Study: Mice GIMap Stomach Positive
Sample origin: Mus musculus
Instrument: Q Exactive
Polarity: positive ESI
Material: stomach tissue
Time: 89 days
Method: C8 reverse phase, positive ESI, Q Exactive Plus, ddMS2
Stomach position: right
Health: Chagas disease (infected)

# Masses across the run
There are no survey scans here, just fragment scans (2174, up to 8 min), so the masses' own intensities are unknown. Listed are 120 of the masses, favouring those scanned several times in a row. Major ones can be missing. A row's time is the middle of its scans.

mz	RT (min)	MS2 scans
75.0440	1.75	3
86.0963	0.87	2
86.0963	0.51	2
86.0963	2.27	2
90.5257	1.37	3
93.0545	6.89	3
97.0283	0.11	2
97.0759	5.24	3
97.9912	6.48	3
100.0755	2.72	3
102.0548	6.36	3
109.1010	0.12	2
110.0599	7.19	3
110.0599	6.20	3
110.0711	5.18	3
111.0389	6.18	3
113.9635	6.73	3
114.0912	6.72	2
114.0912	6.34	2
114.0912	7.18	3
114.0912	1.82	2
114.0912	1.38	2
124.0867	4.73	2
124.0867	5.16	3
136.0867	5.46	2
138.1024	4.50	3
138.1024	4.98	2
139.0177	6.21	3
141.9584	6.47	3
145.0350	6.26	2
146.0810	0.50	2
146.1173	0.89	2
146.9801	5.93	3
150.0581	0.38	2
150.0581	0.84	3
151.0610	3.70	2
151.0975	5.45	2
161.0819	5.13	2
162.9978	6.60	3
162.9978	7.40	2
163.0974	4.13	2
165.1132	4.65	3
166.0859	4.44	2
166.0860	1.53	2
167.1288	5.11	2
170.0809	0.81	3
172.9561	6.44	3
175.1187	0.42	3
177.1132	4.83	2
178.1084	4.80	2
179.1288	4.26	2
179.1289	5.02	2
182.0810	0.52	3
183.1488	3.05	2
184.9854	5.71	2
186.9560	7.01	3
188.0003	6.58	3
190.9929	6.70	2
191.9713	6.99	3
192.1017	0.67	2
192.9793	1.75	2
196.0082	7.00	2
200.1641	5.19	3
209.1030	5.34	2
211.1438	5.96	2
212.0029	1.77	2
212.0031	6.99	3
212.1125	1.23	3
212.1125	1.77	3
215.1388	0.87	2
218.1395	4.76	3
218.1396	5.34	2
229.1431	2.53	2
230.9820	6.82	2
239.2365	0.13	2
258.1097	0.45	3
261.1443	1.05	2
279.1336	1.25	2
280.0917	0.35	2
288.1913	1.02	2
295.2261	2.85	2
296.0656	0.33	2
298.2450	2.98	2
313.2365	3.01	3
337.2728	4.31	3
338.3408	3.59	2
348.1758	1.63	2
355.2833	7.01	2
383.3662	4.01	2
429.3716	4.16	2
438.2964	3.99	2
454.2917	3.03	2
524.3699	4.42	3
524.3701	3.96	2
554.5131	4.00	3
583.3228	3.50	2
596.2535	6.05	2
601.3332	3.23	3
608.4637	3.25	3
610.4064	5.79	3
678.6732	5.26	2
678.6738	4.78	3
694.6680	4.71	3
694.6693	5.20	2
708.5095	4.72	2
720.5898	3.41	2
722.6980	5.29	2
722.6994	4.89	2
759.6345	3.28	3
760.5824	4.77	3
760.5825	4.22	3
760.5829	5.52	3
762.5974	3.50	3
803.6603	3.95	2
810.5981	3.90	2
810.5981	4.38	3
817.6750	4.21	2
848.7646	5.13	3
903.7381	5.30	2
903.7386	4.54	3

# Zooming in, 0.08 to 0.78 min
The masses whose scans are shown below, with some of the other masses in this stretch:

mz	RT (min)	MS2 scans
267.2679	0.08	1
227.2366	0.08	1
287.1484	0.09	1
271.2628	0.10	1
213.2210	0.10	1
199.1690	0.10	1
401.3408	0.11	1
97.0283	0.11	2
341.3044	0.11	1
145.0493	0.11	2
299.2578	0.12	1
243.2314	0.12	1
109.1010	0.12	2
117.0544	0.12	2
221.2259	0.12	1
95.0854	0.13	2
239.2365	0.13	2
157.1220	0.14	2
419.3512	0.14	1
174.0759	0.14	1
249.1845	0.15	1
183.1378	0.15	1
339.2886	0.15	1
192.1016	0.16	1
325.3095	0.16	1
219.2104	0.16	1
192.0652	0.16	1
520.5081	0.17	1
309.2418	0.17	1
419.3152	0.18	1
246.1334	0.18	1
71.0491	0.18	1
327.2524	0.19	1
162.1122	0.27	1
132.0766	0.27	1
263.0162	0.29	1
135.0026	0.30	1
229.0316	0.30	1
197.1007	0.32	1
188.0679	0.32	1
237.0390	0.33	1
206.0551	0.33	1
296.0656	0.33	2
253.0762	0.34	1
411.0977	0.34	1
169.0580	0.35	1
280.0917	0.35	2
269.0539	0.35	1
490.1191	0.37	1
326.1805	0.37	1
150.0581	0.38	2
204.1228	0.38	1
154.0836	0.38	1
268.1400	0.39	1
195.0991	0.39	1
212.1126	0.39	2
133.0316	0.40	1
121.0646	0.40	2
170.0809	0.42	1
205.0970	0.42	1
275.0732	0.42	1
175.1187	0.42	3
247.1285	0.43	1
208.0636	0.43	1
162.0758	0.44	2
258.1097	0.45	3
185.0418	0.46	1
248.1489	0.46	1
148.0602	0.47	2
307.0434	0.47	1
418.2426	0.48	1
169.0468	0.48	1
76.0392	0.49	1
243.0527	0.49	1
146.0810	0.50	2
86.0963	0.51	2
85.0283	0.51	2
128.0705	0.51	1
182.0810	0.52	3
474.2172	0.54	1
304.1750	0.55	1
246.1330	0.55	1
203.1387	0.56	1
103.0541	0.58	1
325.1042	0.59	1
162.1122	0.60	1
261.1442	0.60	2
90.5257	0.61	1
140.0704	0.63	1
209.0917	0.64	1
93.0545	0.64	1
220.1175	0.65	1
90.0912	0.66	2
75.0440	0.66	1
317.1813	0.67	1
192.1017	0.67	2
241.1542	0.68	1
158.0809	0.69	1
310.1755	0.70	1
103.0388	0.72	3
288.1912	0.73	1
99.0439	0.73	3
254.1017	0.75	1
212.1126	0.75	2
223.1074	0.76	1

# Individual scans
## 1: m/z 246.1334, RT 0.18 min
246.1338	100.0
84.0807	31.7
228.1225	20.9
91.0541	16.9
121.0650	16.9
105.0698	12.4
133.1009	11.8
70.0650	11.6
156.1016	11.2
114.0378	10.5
Best ion formula, uncertain: C11H20NO5+. (p = 0.80).
Peak assignments:
- 70.0650 C4H8N+ (C7H12O5 lost)
- 84.0807 C5H10N+ (C6H10O5 lost)
- 91.0541 C7H7+
- 105.0698 C8H9+
- 121.0650 C8H9O+
- 133.1009 C10H13+
- 156.1016 C8H14NO2+ (C3H6O3 lost)
- 228.1225 C11H18NO4+ (H2O lost)
- 246.1338 C11H20NO5+ precursor

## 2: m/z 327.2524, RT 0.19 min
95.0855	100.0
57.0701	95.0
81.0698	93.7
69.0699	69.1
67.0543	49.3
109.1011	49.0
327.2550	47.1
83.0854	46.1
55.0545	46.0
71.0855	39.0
Likely formula C19H34O4 ([M+H]+, ion C19H35O4+). (p = 0.70).
Peak assignments:
- 55.0545 C4H7+
- 57.0701 C4H9+
- 67.0543 C5H7+
- 69.0699 C5H9+
- 71.0855 C5H11+
- 81.0698 C6H9+
- 83.0854 C6H11+
- 95.0855 C7H11+
- 109.1011 C8H13+
- 327.2550 C19H35O4+ precursor

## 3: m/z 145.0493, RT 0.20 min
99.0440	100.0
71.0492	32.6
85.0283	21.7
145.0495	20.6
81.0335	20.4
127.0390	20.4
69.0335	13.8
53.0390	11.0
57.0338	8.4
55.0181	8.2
Composition C6H9O4+; not identified further. (p = 1.00).
Peak assignments:
- 53.0390 C4H5+ (C2H4O4 lost)
- 55.0181 C3H3O+ (C3H6O3 lost)
- 57.0338 C3H5O+ (C3H4O3 lost)
- 69.0335 C4H5O+ (C2H4O3 lost)
- 71.0492 C4H7O+ (C2H2O3 lost)
- 81.0335 C5H5O+ (CH2O2 + H2O lost)
- 85.0283 C4H5O2+ (C2H4O2 lost)
- 99.0440 C5H7O2+ (CH2O2 lost)
- 127.0390 C6H7O3+ (H2O lost)
- 145.0495 C6H9O4+ precursor

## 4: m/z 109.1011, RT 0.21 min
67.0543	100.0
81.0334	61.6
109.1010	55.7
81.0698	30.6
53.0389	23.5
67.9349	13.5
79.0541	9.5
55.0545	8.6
Composition C8H13+; not identified further. (p = 1.00).
Peak assignments:
- 53.0389 C4H5+ (C4H8 lost)
- 55.0545 C4H7+ (C4H6 lost)
- 67.0543 C5H7+ (C3H6 lost)
- 79.0541 C6H7+ (C2H6 lost)
- 81.0698 C6H9+ (C2H4 lost)
- 109.1010 C8H13+ precursor

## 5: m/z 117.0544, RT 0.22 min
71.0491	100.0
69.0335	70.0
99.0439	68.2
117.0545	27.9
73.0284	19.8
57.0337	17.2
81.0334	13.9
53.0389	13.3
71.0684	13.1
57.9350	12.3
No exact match. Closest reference: Monomethyl glutaric acid, COC(=O)CCCC(=O)O ([M+H-H2O]+ 129.0546), shifted by -12.0000 (-C). Ion formula C5H9O3+. The scaffold is a hypothesis.
Peak assignments:
- 53.0389 C4H5+ (CH2O2 + H2O lost)
- 57.0337 C3H5O+ (C2H4O2 lost)
- 69.0335 C4H5O+ (CH4O2 lost)
- 71.0491 C4H7O+ (CH2O2 lost)
- 73.0284 C3H5O2+ (C2H4O lost)
- 81.0334 C5H5O+ (2 H2O lost)
- 99.0439 C5H7O2+ (H2O lost)
- 117.0545 C5H9O3+ precursor

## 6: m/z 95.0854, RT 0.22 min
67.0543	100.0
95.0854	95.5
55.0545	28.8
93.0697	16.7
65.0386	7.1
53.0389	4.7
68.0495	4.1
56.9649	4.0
Composition C7H11+; not identified further. (p = 1.00).
Peak assignments:
- 53.0389 C4H5+ (C3H6 lost)
- 55.0545 C4H7+ (C3H4 lost)
- 65.0386 C5H5+ (C2H6 lost)
- 67.0543 C5H7+ (C2H4 lost)
- 95.0854 C7H11+ precursor

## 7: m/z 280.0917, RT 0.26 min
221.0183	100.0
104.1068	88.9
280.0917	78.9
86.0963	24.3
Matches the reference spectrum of Glycero-3-phosphocholine. Formula C8H20NO6P, ion [M+Na]+, structure C[N+](C)(C)CCOP(=O)([O-])OCC(O)CO.
Peak assignments:
- 86.0963 C5H12N+ (C3H8NaO6P lost)
- 104.1068 C5H14NO+ choline
- 221.0183 C5H11NaO6P+ (piece *CCOP(=O)([O-])OCC(O)CO)
- 280.0917 C8H20NNaO6P+ precursor

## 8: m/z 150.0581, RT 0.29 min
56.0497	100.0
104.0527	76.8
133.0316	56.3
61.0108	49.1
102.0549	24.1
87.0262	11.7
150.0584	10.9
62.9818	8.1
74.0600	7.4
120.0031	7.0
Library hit: Methionine; C5H11NO2S; [M+H]+; CSCCC(N)C(=O)O.
Peak assignments:
- 56.0497 C3H6N+ (C2H6O2S lost)
- 61.0108 C2H5S+ (C3H7NO2 lost)
- 74.0600 C3H8NO+ (C2H4OS lost)
- 87.0262 C4H7S+ (CH5NO2 lost)
- 102.0549 C4H8NO2+ (CH4S lost)
- 104.0527 C4H10NS+ (CH2O2 lost)
- 133.0316 C5H9O2S+ (NH3 lost)
- 150.0584 C5H12NO2S+ precursor

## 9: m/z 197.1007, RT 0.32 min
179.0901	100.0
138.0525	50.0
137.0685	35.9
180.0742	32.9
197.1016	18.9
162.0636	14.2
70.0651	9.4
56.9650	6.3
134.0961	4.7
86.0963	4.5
Level 2: Arginine | C6H14N4O2 | [M+Na]+ | NC(=N)NCCCC(N)C(=O)O.
Peak assignments:
- 137.0685 C5H10N2NaO+ (CH4N2O lost)
- 138.0525 C5H9NNaO2+ (CH5N3 lost)
- 179.0901 C6H12N4NaO+ (H2O lost)
- 180.0742 C6H11N3NaO2+ (NH3 lost)
- 197.1016 C6H14N4NaO2+ precursor

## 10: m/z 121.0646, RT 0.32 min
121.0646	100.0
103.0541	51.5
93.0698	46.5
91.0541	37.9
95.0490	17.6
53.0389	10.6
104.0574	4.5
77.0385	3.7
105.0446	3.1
Composition C8H9O+; not identified further. (p = 1.00).
Peak assignments:
- 53.0389 C4H5+ (C4H4O lost)
- 77.0385 C6H5+ (C2H4O lost)
- 91.0541 C7H7+ (CH2O lost)
- 93.0698 C7H9+ (CO lost)
- 95.0490 C6H7O+ (C2H2 lost)
- 103.0541 C8H7+ (H2O lost)
- 121.0646 C8H9O+ precursor

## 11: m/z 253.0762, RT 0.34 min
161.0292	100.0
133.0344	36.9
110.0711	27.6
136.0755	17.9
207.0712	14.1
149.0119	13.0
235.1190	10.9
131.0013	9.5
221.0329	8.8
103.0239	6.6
Mass differences fit CH2O2 to 207.0712. By mass alone: 136.0755 C8H10NO+, 110.0711 C5H8N3+. Often a marker: 136.0755 (tyrosine immonium), 110.0711 (histidine immonium); isomers are possible.

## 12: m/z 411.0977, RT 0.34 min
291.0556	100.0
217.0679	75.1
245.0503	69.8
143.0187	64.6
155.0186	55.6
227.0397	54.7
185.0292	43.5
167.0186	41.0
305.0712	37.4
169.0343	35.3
Candidate ion formulas, none certain: C19H20N2NaO5S+ 0.12.

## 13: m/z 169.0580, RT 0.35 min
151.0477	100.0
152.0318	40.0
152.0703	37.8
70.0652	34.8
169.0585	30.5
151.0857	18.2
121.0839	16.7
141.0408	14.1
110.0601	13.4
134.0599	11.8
Tentatively Glutamine, NC(=O)CCC(N)C(=O)O (C5H10N2O3, [M+Na]+). (p = 0.52).
Peak assignments:
- 70.0652 C4H8N+ (CH2NNaO3 lost)
- 151.0477 C5H8N2NaO2+ (H2O lost)
- 152.0318 C5H7NNaO3+ (NH3 lost)
- 169.0585 C5H10N2NaO3+ precursor
Possible structures for C5H10N2O3 [M+Na]+ (probability):
- 52% Glutamine, NC(=O)CCC(N)C(=O)O
- 5% Isoglutamine, NC(=O)C(N)CCC(=O)O
- 43% none of these

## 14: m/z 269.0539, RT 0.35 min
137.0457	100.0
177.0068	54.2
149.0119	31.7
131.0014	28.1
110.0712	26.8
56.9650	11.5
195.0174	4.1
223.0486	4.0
By mass alone: 137.0457 C5H5N4O+, 110.0712 C5H8N3+. Often a marker: 110.0712 (histidine immonium); isomers are possible.

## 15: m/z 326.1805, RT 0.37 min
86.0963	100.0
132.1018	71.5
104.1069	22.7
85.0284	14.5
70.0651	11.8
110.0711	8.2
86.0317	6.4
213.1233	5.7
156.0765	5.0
Likely formula C14H23N5O4 ([M+H]+, ion C14H24N5O4+). This scan alone may not settle the call. (p = 0.87).
Peak assignments:
- 70.0651 C4H8N+
- 85.0284 C4H5O2+
- 86.0963 C5H12N+
- 104.1069 C5H14NO+
- 110.0711 C5H8N3+
- 132.1018 C6H14NO2+ (C8H10N4O2 lost)
- 156.0765 C6H10N3O2+ (C8H14N2O2 lost)
- 213.1233 C10H17N2O3+ (C4H7N3O lost)

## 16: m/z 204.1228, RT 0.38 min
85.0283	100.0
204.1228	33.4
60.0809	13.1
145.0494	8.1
Composition C9H18NO4+; not identified further. (p = 1.00).
Peak assignments:
- 60.0809 C3H10N+ (C6H8O4 lost)
- 85.0283 C4H5O2+ (C5H13NO2 lost)
- 145.0494 C6H9O4+ (C3H9N lost)
- 204.1228 C9H18NO4+ precursor

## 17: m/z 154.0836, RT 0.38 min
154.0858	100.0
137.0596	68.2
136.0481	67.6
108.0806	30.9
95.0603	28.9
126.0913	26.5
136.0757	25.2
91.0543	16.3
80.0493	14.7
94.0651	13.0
By mass alone: 95.0603 C5H7N2+, 80.0493 C5H6N+.

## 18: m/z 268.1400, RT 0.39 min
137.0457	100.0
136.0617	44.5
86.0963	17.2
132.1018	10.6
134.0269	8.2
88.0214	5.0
Likely formula C11H17N5O3 ([M+H]+, ion C11H18N5O3+). (p = 0.88).
Peak assignments:
- 86.0963 C5H12N+ (C6H6N4O3 lost)
- 132.1018 C6H14NO2+ (C5H4N4O lost)
- 136.0617 C5H6N5+ (C6H12O3 lost)
- 137.0457 C5H5N4O+ (C6H13NO2 lost)

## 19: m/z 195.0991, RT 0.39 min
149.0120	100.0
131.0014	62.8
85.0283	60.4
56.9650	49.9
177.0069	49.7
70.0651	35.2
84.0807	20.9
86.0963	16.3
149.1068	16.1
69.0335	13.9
By mass alone: 149.1068 C9H13N2+, 86.0963 C5H12N+, 85.0283 C4H5O2+, 84.0807 C5H10N+, 70.0651 C4H8N+, 69.0335 C4H5O+. Often a marker: 86.0963 (leucine or isoleucine immonium), 84.0807 (lysine or pipecolate immonium), 70.0651 (proline immonium); isomers are possible.

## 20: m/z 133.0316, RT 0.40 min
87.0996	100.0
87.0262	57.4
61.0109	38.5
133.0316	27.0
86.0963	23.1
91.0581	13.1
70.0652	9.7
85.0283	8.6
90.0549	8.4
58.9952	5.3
Comes out with scan 8, and together they fit one molecule, C5H11NO2S, as [M+H]+ there and [M+H-NH3]+ here. Going by this scan only: Mass differences fit CH2O2 to 87.0262. By mass alone: 85.0283 C4H5O2+.

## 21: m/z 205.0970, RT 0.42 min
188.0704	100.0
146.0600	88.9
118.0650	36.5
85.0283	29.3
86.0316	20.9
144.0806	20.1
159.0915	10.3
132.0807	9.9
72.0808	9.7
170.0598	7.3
C11H12N2O2, seen as [M+H]+. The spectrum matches Tryptophan, [nH]1cc(CC(N)C(=O)O)c2ccccc12 (MSI level 2).
Peak assignments:
- 118.0650 C8H8N+ (piece *c1c[nH]c2ccccc12)
- 132.0807 C9H10N+ (piece *Cc1c[nH]c2ccccc12)
- 144.0806 C10H10N+ (CH3NO2 lost)
- 146.0600 C9H8NO+ (C2H5NO lost)
- 159.0915 C10H11N2+ tryptophan immonium
- 170.0598 C11H8NO+ (H2O + NH3 lost)
- 188.0704 C11H10NO2+ (NH3 lost)

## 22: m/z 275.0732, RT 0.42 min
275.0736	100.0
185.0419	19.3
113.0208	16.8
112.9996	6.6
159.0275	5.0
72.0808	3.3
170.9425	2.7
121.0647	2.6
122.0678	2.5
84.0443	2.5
Mass differences fit C6H10O5 to 113.0208. By mass alone: 121.0647 C8H9O+, 84.0443 C4H6NO+, 72.0808 C4H10N+.

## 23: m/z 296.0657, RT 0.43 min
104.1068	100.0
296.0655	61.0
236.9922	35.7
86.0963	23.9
Elutes with scan 7, and the two masses fit one molecule, C8H20NO6P, as [M+Na]+ there and [M+K]+ here. C8H20NO6P, seen as [M+K]+; assigned to Glycero-3-phosphocholine, C[N+](C)(C)CCOP(=O)([O-])OCC(O)CO. (p = 0.95). Class: Glycerophospholipids.
Peak assignments:
- 86.0963 C5H12N+
- 104.1068 C5H14NO+ choline
- 236.9922 C5H11KO6P+ (piece *CCOP(=O)([O-])OCC(O)CO)
- 296.0655 C8H20KNO6P+ precursor
Possible structures for C8H20NO6P [M+K]+ (probability):
- 95% Glycero-3-phosphocholine, C[N+](C)(C)CCOP(=O)([O-])OCC(O)CO
- 5% none of these

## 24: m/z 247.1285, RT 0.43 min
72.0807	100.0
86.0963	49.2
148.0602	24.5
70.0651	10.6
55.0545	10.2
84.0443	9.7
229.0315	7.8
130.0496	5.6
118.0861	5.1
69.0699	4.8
[M+H]+ of C10H18N2O5; probably Val-Glu, CC(C)C(N)C(=O)NC(CCC(=O)O)C(=O)O or a near isomer. (p = 0.71).
Peak assignments:
- 55.0545 C4H7+ (C6H12N2O5 lost)
- 69.0699 C5H9+ (C5H10N2O5 lost)
- 70.0651 C4H8N+ (C6H11NO5 lost)
- 72.0807 C4H10N+ (C6H9NO5 lost)
- 84.0443 C4H6NO+ (C6H13NO4 lost)
- 86.0963 C5H12N+ (C5H7NO5 lost)
- 118.0861 C5H12NO2+ (C5H7NO3 lost)
- 130.0496 C5H8NO3+ (C5H11NO2 lost)
- 148.0602 C5H10NO4+ (C5H9NO lost)

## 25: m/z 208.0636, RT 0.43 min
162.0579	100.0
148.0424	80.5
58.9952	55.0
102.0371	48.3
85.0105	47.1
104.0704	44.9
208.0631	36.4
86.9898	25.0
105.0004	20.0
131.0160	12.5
Likely formula C7H13NO4S ([M+H]+, ion C7H14NO4S+). (p = 0.99). Class: Carboxylic acids and derivatives.
Peak assignments:
- 58.9952 C2H3S+ (C5H11NO4 lost)
- 85.0105 C4H5S+ (C3H9NO4 lost)
- 86.9898 C3H3OS+ (C4H11NO3 lost)
- 102.0371 C4H8NS+ (C3H6O4 lost)
- 104.0704 C4H10NO2+ (C3H4O2S lost)
- 105.0004 C3H5O2S+ (C4H9NO2 lost)
- 131.0160 C5H7O2S+ (C2H7NO2 lost)
- 148.0424 C5H10NO2S+ (C2H4O2 lost)
- 162.0579 C6H12NO2S+ (CH2O2 lost)
- 208.0631 C7H14NO4S+ precursor
Possible structures for C7H13NO4S [M+H]+ (probability):
- 21% CC(CC(=O)O)NC(CS)C(=O)O (in silico)
- 3% COC(=O)C(C)NC(CS)C(=O)O (in silico)
- 76% none of these

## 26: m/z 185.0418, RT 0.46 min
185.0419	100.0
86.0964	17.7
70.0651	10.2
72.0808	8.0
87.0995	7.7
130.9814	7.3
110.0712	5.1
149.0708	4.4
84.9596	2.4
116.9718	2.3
Unassigned.

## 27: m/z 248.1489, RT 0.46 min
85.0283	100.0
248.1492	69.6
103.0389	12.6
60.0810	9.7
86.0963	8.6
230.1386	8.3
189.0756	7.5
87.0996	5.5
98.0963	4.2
Fragments are those of a acylcarnitine. Mass fits CAR 4:0;O, C11H21NO5, as [M+H]+.
Peak assignments:
- 60.0810 C3H10N+ (C8H12O5 lost)
- 85.0283 C4H5O2+ (C7H17NO3 lost)
- 86.0963 C5H12N+ (C6H10O5 lost)
- 98.0963 C6H12N+ (C5H10O5 lost)
- 103.0389 C4H7O3+ (C7H15NO2 lost)
- 189.0756 C8H13O5+ (C3H9N lost)
- 230.1386 C11H20NO4+ (H2O lost)
- 248.1492 C11H22NO5+ precursor

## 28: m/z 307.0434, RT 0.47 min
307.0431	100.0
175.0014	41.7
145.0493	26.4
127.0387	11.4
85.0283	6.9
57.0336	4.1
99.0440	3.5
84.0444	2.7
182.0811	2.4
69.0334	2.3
Likely Inosine, O=c1nc[nH]c2c1ncn2C1OC(CO)C(O)C1O (C10H12N4O5, [M+K]+). This ion alone may not settle the call. (p = 0.75).
Peak assignments:
- 57.0336 C3H5O+
- 69.0334 C4H5O+
- 84.0444 C4H6NO+
- 85.0283 C4H5O2+
- 99.0440 C5H7O2+
- 175.0014 C5H4KN4O+ (C5H8O4 lost)
- 182.0811 C9H12NO3+ (CKN3O2 lost)
- 307.0431 C10H12KN4O5+ precursor

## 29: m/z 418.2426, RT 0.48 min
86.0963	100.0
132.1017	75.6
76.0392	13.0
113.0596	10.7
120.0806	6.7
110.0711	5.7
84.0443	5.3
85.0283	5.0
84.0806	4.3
Best ion formula, uncertain: C20H36NO8+. (p = 0.57).
Peak assignments:
- 76.0392 C2H6NO2+
- 84.0443 C4H6NO+
- 84.0806 C5H10N+
- 85.0283 C4H5O2+
- 86.0963 C5H12N+
- 113.0596 C6H9O2+
- 120.0806 C8H10N+
- 132.1017 C6H14NO2+

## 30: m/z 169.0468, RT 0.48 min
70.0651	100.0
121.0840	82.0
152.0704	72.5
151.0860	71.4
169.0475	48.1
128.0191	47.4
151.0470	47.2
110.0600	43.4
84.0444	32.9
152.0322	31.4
Not annotated.

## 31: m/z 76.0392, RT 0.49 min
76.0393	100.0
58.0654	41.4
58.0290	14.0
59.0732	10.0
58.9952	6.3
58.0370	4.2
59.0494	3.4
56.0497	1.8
Composition C2H6NO2+; not identified further.

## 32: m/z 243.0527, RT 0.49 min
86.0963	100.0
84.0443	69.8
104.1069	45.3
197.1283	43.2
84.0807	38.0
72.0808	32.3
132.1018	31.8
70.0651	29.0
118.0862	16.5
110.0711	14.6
Best ion formula, uncertain: C11H12KN2O2+. This ion alone may not settle the call.

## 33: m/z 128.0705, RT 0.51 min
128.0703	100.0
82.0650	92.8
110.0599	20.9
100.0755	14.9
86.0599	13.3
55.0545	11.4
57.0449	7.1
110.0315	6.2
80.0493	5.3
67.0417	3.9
Composition C6H10NO2+; not identified further. (p = 1.00).
Peak assignments:
- 55.0545 C4H7+ (C2H3NO2 lost)
- 80.0493 C5H6N+ (CH4O2 lost)
- 82.0650 C5H8N+ (CH2O2 lost)
- 86.0599 C4H8NO+ (C2H2O lost)
- 100.0755 C5H10NO+ (CO lost)
- 110.0599 C6H8NO+ (H2O lost)
- 128.0703 C6H10NO2+ precursor

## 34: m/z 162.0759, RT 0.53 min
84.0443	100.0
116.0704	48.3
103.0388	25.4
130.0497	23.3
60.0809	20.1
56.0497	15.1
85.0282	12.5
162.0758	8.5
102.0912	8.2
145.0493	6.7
C6H11NO4, [M+H]+: Glutamic acid gamma methyl ester or an isomer (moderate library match). O=C(CCC(N)C(=O)O)OC.
Peak assignments:
- 56.0497 C3H6N+ (C3H6O4 lost)
- 84.0443 C4H6NO+ (C2H6O3 lost)
- 85.0282 C4H5O2+ (C2H7NO2 lost)
- 103.0388 C4H7O3+ (C2H5NO lost)
- 116.0704 C5H10NO2+ (CH2O2 lost)
- 130.0497 C5H8NO3+ (CH4O lost)
- 145.0493 C6H9O4+ (NH3 lost)
- 162.0758 C6H12NO4+ precursor

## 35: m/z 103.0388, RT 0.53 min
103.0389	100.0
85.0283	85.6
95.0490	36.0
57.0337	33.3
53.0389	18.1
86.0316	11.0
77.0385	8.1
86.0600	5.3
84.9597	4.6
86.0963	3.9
Composition C4H7O3+; not identified further. May be an in-source fragment. (p = 1.00).
Peak assignments:
- 57.0337 C3H5O+ (CH2O2 lost)
- 85.0283 C4H5O2+ (H2O lost)
- 103.0389 C4H7O3+ precursor

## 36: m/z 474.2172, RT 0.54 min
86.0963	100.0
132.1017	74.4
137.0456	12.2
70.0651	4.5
Best ion formula, uncertain: C18H36NO13+. This ion alone may not settle the call. (p = 0.76).
Peak assignments:
- 70.0651 C4H8N+
- 86.0963 C5H12N+
- 132.1017 C6H14NO2+

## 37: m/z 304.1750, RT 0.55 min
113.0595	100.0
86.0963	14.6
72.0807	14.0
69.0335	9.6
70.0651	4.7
Likely C=C(C)C(=O)OCCOCCOCCOC(=O)C(=C)C (C14H22O6, [M+NH4]+). (p = 0.73). Class: Carboxylic acids and derivatives.
Peak assignments:
- 69.0335 C4H5O+ (piece *C(=O)C(=C)C)
- 113.0595 C6H9O2+ (piece *CCOC(=O)C(=C)C)
Possible structures for C14H22O6 [M+NH4]+ (probability):
- 73% C=C(C)C(=O)OCCOCCOCCOC(=O)C(=C)C
- 27% none of these

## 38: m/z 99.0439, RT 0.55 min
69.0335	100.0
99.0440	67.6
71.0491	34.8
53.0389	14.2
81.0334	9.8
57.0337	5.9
Composition C5H7O2+; not identified further. (p = 1.00).
Peak assignments:
- 53.0389 C4H5+ (CH2O2 lost)
- 57.0337 C3H5O+ (C2H2O lost)
- 69.0335 C4H5O+ (CH2O lost)
- 71.0491 C4H7O+ (CO lost)
- 81.0334 C5H5O+ (H2O lost)
- 99.0440 C5H7O2+ precursor

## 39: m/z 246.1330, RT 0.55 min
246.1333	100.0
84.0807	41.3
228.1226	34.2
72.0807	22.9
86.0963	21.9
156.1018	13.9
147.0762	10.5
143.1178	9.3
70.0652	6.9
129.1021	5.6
Composition C11H20NO5+; not identified further. This scan alone may not settle the call. (p = 0.97).
Peak assignments:
- 70.0652 C4H8N+ (C7H12O5 lost)
- 72.0807 C4H10N+ (C7H10O5 lost)
- 84.0807 C5H10N+ (C6H10O5 lost)
- 86.0963 C5H12N+ (C6H8O5 lost)
- 156.1018 C8H14NO2+ (C3H6O3 lost)
- 228.1226 C11H18NO4+ (H2O lost)
- 246.1333 C11H20NO5+ precursor

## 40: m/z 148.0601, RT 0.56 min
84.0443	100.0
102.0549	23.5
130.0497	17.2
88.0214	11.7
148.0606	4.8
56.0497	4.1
Neutral formula C5H9NO4 ([M+H]+); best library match glutamic acid, SMILES NC(CCC(=O)O)C(=O)O.
Peak assignments:
- 56.0497 C3H6N+ (C2H4O4 lost)
- 84.0443 C4H6NO+ (CH2O2 + H2O lost)
- 102.0549 C4H8NO2+ (CH2O2 lost)
- 130.0497 C5H8NO3+ (H2O lost)
- 148.0606 C5H10NO4+ precursor

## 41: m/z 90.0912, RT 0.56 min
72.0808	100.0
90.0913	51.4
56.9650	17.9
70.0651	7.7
Tentatively Dimethylethanolamine, CN(C)CCO or a related isomer (C4H11NO, [M+H]+). (p = 0.51).
Peak assignments:
- 72.0808 C4H10N+ (H2O lost)
- 90.0913 C4H12NO+ precursor
Possible structures for C4H11NO [M+H]+ (probability):
- 49% Dimethylethanolamine, CN(C)CCO
- 51% none of these

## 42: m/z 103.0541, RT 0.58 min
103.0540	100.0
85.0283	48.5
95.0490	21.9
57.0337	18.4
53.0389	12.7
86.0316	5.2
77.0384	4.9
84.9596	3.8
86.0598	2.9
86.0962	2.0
Composition C8H7+; not identified further.

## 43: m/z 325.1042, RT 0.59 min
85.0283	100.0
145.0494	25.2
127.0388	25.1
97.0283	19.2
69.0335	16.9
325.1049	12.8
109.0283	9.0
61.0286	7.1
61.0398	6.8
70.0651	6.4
Elutes with scan 37, and the two masses fit one molecule, C14H22O6, as [M+NH4]+ there and [M+K]+ here. So this ion is probably C14H22KO6+.
Peak assignments:
- 61.0286 C2H5O2+
- 69.0335 C4H5O+
- 85.0283 C4H5O2+
- 97.0283 C5H5O2+
- 109.0283 C6H5O2+
- 127.0388 C6H7O3+ (C8H15KO3 lost)
- 145.0494 C6H9O4+ (C8H13KO2 lost)
- 325.1049 C14H22KO6+ precursor

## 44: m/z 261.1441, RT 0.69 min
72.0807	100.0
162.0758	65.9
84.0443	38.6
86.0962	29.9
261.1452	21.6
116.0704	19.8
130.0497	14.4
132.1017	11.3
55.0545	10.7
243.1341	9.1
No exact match. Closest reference: Val-Glu, CC(C)C(N)C(=O)NC(CCC(=O)O)C(=O)O ([M+H]+ 247.1288), shifted by +14.0157 (+CH2). So [M+H]+ of C11H20N2O5. The scaffold is a hypothesis.
Peak assignments:
- 55.0545 C4H7+
- 72.0807 C4H10N+ (C7H11NO5 lost)
- 84.0443 C4H6NO+ (C7H15NO4 lost)
- 86.0962 C5H12N+ (C6H9NO5 lost)
- 116.0704 C5H10NO2+ (C6H11NO3 lost)
- 130.0497 C5H8NO3+ (C6H13NO2 lost)
- 162.0758 C6H12NO4+ (C5H9NO lost)
- 261.1452 C11H21N2O5+ precursor

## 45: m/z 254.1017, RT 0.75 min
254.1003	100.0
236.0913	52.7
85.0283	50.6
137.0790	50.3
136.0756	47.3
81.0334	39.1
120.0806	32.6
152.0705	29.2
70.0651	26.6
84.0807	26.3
Mass differences fit H2O to 236.0913. By mass alone: 152.0705 C8H10NO2+, 136.0756 C8H10NO+, 120.0806 C8H10N+, 85.0283 C4H5O2+, 84.0807 C5H10N+, 81.0334 C5H5O+, 70.0651 C4H8N+. Often a marker: 136.0756 (tyrosine immonium), 120.0806 (phenylalanine immonium), 84.0807 (lysine or pipecolate immonium); isomers are possible.

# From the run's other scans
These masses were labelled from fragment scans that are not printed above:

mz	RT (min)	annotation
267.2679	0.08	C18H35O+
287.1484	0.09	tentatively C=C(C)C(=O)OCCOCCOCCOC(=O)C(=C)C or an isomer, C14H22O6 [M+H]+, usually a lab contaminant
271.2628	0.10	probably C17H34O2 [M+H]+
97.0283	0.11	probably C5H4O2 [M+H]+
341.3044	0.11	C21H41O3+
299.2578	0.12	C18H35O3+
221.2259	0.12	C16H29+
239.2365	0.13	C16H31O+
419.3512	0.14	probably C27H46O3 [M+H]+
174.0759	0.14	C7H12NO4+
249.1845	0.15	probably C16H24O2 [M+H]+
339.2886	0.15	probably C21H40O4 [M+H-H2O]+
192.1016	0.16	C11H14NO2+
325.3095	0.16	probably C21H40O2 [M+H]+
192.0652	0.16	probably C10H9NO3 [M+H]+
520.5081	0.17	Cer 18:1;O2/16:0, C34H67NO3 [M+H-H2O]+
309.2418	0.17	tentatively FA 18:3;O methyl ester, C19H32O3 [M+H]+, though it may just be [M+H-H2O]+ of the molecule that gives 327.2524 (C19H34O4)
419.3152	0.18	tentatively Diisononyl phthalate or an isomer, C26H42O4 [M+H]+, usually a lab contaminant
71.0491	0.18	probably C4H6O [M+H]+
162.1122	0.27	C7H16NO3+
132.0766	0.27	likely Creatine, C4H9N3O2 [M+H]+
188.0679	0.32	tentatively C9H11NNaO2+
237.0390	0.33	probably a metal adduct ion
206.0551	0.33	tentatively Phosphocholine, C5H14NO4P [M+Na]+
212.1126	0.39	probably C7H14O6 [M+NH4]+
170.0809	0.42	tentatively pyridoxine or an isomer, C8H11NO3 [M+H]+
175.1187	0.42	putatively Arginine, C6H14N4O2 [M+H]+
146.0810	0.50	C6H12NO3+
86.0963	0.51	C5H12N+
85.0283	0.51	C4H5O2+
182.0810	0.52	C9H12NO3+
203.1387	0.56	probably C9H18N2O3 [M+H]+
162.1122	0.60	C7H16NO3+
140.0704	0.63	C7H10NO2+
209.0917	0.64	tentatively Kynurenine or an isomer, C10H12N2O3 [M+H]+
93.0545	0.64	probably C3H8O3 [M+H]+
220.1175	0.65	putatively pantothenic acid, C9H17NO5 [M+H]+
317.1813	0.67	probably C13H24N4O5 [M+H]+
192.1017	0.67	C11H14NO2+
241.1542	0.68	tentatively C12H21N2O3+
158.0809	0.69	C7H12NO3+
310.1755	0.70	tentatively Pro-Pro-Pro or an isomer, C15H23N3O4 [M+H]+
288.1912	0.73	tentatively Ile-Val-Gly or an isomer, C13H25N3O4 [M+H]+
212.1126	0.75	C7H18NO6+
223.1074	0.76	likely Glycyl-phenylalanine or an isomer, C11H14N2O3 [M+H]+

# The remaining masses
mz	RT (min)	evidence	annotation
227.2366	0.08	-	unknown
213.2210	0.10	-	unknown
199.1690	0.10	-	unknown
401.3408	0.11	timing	probably [M+H-H2O]+ of the molecule that gives 419.3512 (C27H46O3)
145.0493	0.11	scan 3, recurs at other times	C6H9O4+ (perhaps background, or a peak's tail)
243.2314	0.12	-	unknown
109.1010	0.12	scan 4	C8H13+
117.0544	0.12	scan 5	C5H9O3+
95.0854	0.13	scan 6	C7H11+
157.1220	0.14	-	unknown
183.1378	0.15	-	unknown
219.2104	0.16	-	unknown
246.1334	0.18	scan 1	tentatively C11H20NO5+
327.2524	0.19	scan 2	probably C19H34O4 [M+H]+
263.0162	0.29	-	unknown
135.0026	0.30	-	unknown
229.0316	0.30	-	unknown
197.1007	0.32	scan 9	putatively Arginine, C6H14N4O2 [M+Na]+
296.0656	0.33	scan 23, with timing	probably [M+K]+ of the molecule that gives 280.0917 (putatively Glycero-3-phosphocholine)
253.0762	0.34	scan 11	unknown
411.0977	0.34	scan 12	unknown
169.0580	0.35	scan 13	tentatively Glutamine, C5H10N2O3 [M+Na]+
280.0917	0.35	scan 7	putatively Glycero-3-phosphocholine, C8H20NO6P [M+Na]+
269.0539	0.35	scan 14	unknown
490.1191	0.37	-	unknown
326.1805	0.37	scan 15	probably C14H23N5O4 [M+H]+
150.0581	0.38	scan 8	putatively Methionine, C5H11NO2S [M+H]+
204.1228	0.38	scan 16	C9H18NO4+
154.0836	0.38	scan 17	unknown
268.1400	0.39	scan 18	probably C11H17N5O3 [M+H]+
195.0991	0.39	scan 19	unknown
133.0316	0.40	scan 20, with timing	probably [M+H-NH3]+ of the molecule that gives 150.0581 (putatively Methionine)
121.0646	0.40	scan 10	C8H9O+
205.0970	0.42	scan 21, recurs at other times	putatively Tryptophan, C11H12N2O2 [M+H]+ (perhaps background, or a peak's tail)
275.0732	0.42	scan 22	unknown
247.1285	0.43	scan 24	likely Val-Glu or an isomer, C10H18N2O5 [M+H]+
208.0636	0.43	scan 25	probably C7H13NO4S [M+H]+
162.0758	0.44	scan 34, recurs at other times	tentatively Glutamic acid gamma methyl ester or an isomer, C6H11NO4 [M+H]+ (perhaps background, or a peak's tail)
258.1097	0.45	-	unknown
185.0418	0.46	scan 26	unknown
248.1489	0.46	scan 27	CAR 4:0;O, C11H21NO5 [M+H]+
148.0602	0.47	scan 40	putatively glutamic acid, C5H9NO4 [M+H]+
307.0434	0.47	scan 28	likely Inosine, C10H12N4O5 [M+K]+
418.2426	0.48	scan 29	tentatively C20H36NO8+
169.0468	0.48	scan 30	unknown
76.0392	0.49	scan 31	probably C2H6NO2+
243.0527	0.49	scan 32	tentatively C11H12KN2O2+
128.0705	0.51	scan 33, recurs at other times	C6H10NO2+ (perhaps background, or a peak's tail)
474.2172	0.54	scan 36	tentatively C18H36NO13+
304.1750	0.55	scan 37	likely C=C(C)C(=O)OCCOCCOCCOC(=O)C(=C)C, C14H22O6 [M+NH4]+, usually a lab contaminant
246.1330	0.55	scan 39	probably C11H20NO5+
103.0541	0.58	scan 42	probably C8H7+
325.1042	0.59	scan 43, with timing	probably [M+K]+ of the molecule that gives 304.1750 (likely C=C(C)C(=O)OCCOCCOCCOC(=O)C(=C)C), usually a lab contaminant
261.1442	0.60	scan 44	probably C11H20N2O5 [M+H]+
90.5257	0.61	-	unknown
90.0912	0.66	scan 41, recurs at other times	tentatively Dimethylethanolamine or an isomer, C4H11NO [M+H]+ (perhaps background, or a peak's tail)
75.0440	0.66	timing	probably [M+H-H2O]+ of the molecule that gives 93.0545 (C3H8O3)
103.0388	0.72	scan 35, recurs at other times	C4H7O3+ (perhaps background, or a peak's tail)
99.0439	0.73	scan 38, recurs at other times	C5H7O2+ (perhaps background, or a peak's tail)
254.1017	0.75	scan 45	unknown

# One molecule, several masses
- At 0.14 min, 2 masses probably come from one molecule, C27H46O3: 419.3512 [M+H]+ and 401.3408 [M+H-H2O]+.
- At 0.35 min, 2 masses probably come from one molecule, putatively Glycero-3-phosphocholine (C8H20NO6P): 280.0917 [M+Na]+ and 296.0656 [M+K]+.
- At 0.38 min, 2 masses probably come from one molecule, putatively Methionine (C5H11NO2S): 150.0581 [M+H]+ and 133.0316 [M+H-NH3]+.
- At 0.55 min, 2 masses probably come from one molecule, likely C=C(C)C(=O)OCCOCCOCCOC(=O)C(=C)C (C14H22O6), usually a lab contaminant: 304.1750 [M+NH4]+ and 325.1042 [M+K]+.
- At 0.64 min, 2 masses probably come from one molecule, C3H8O3: 93.0545 [M+H]+ and 75.0440 [M+H-H2O]+.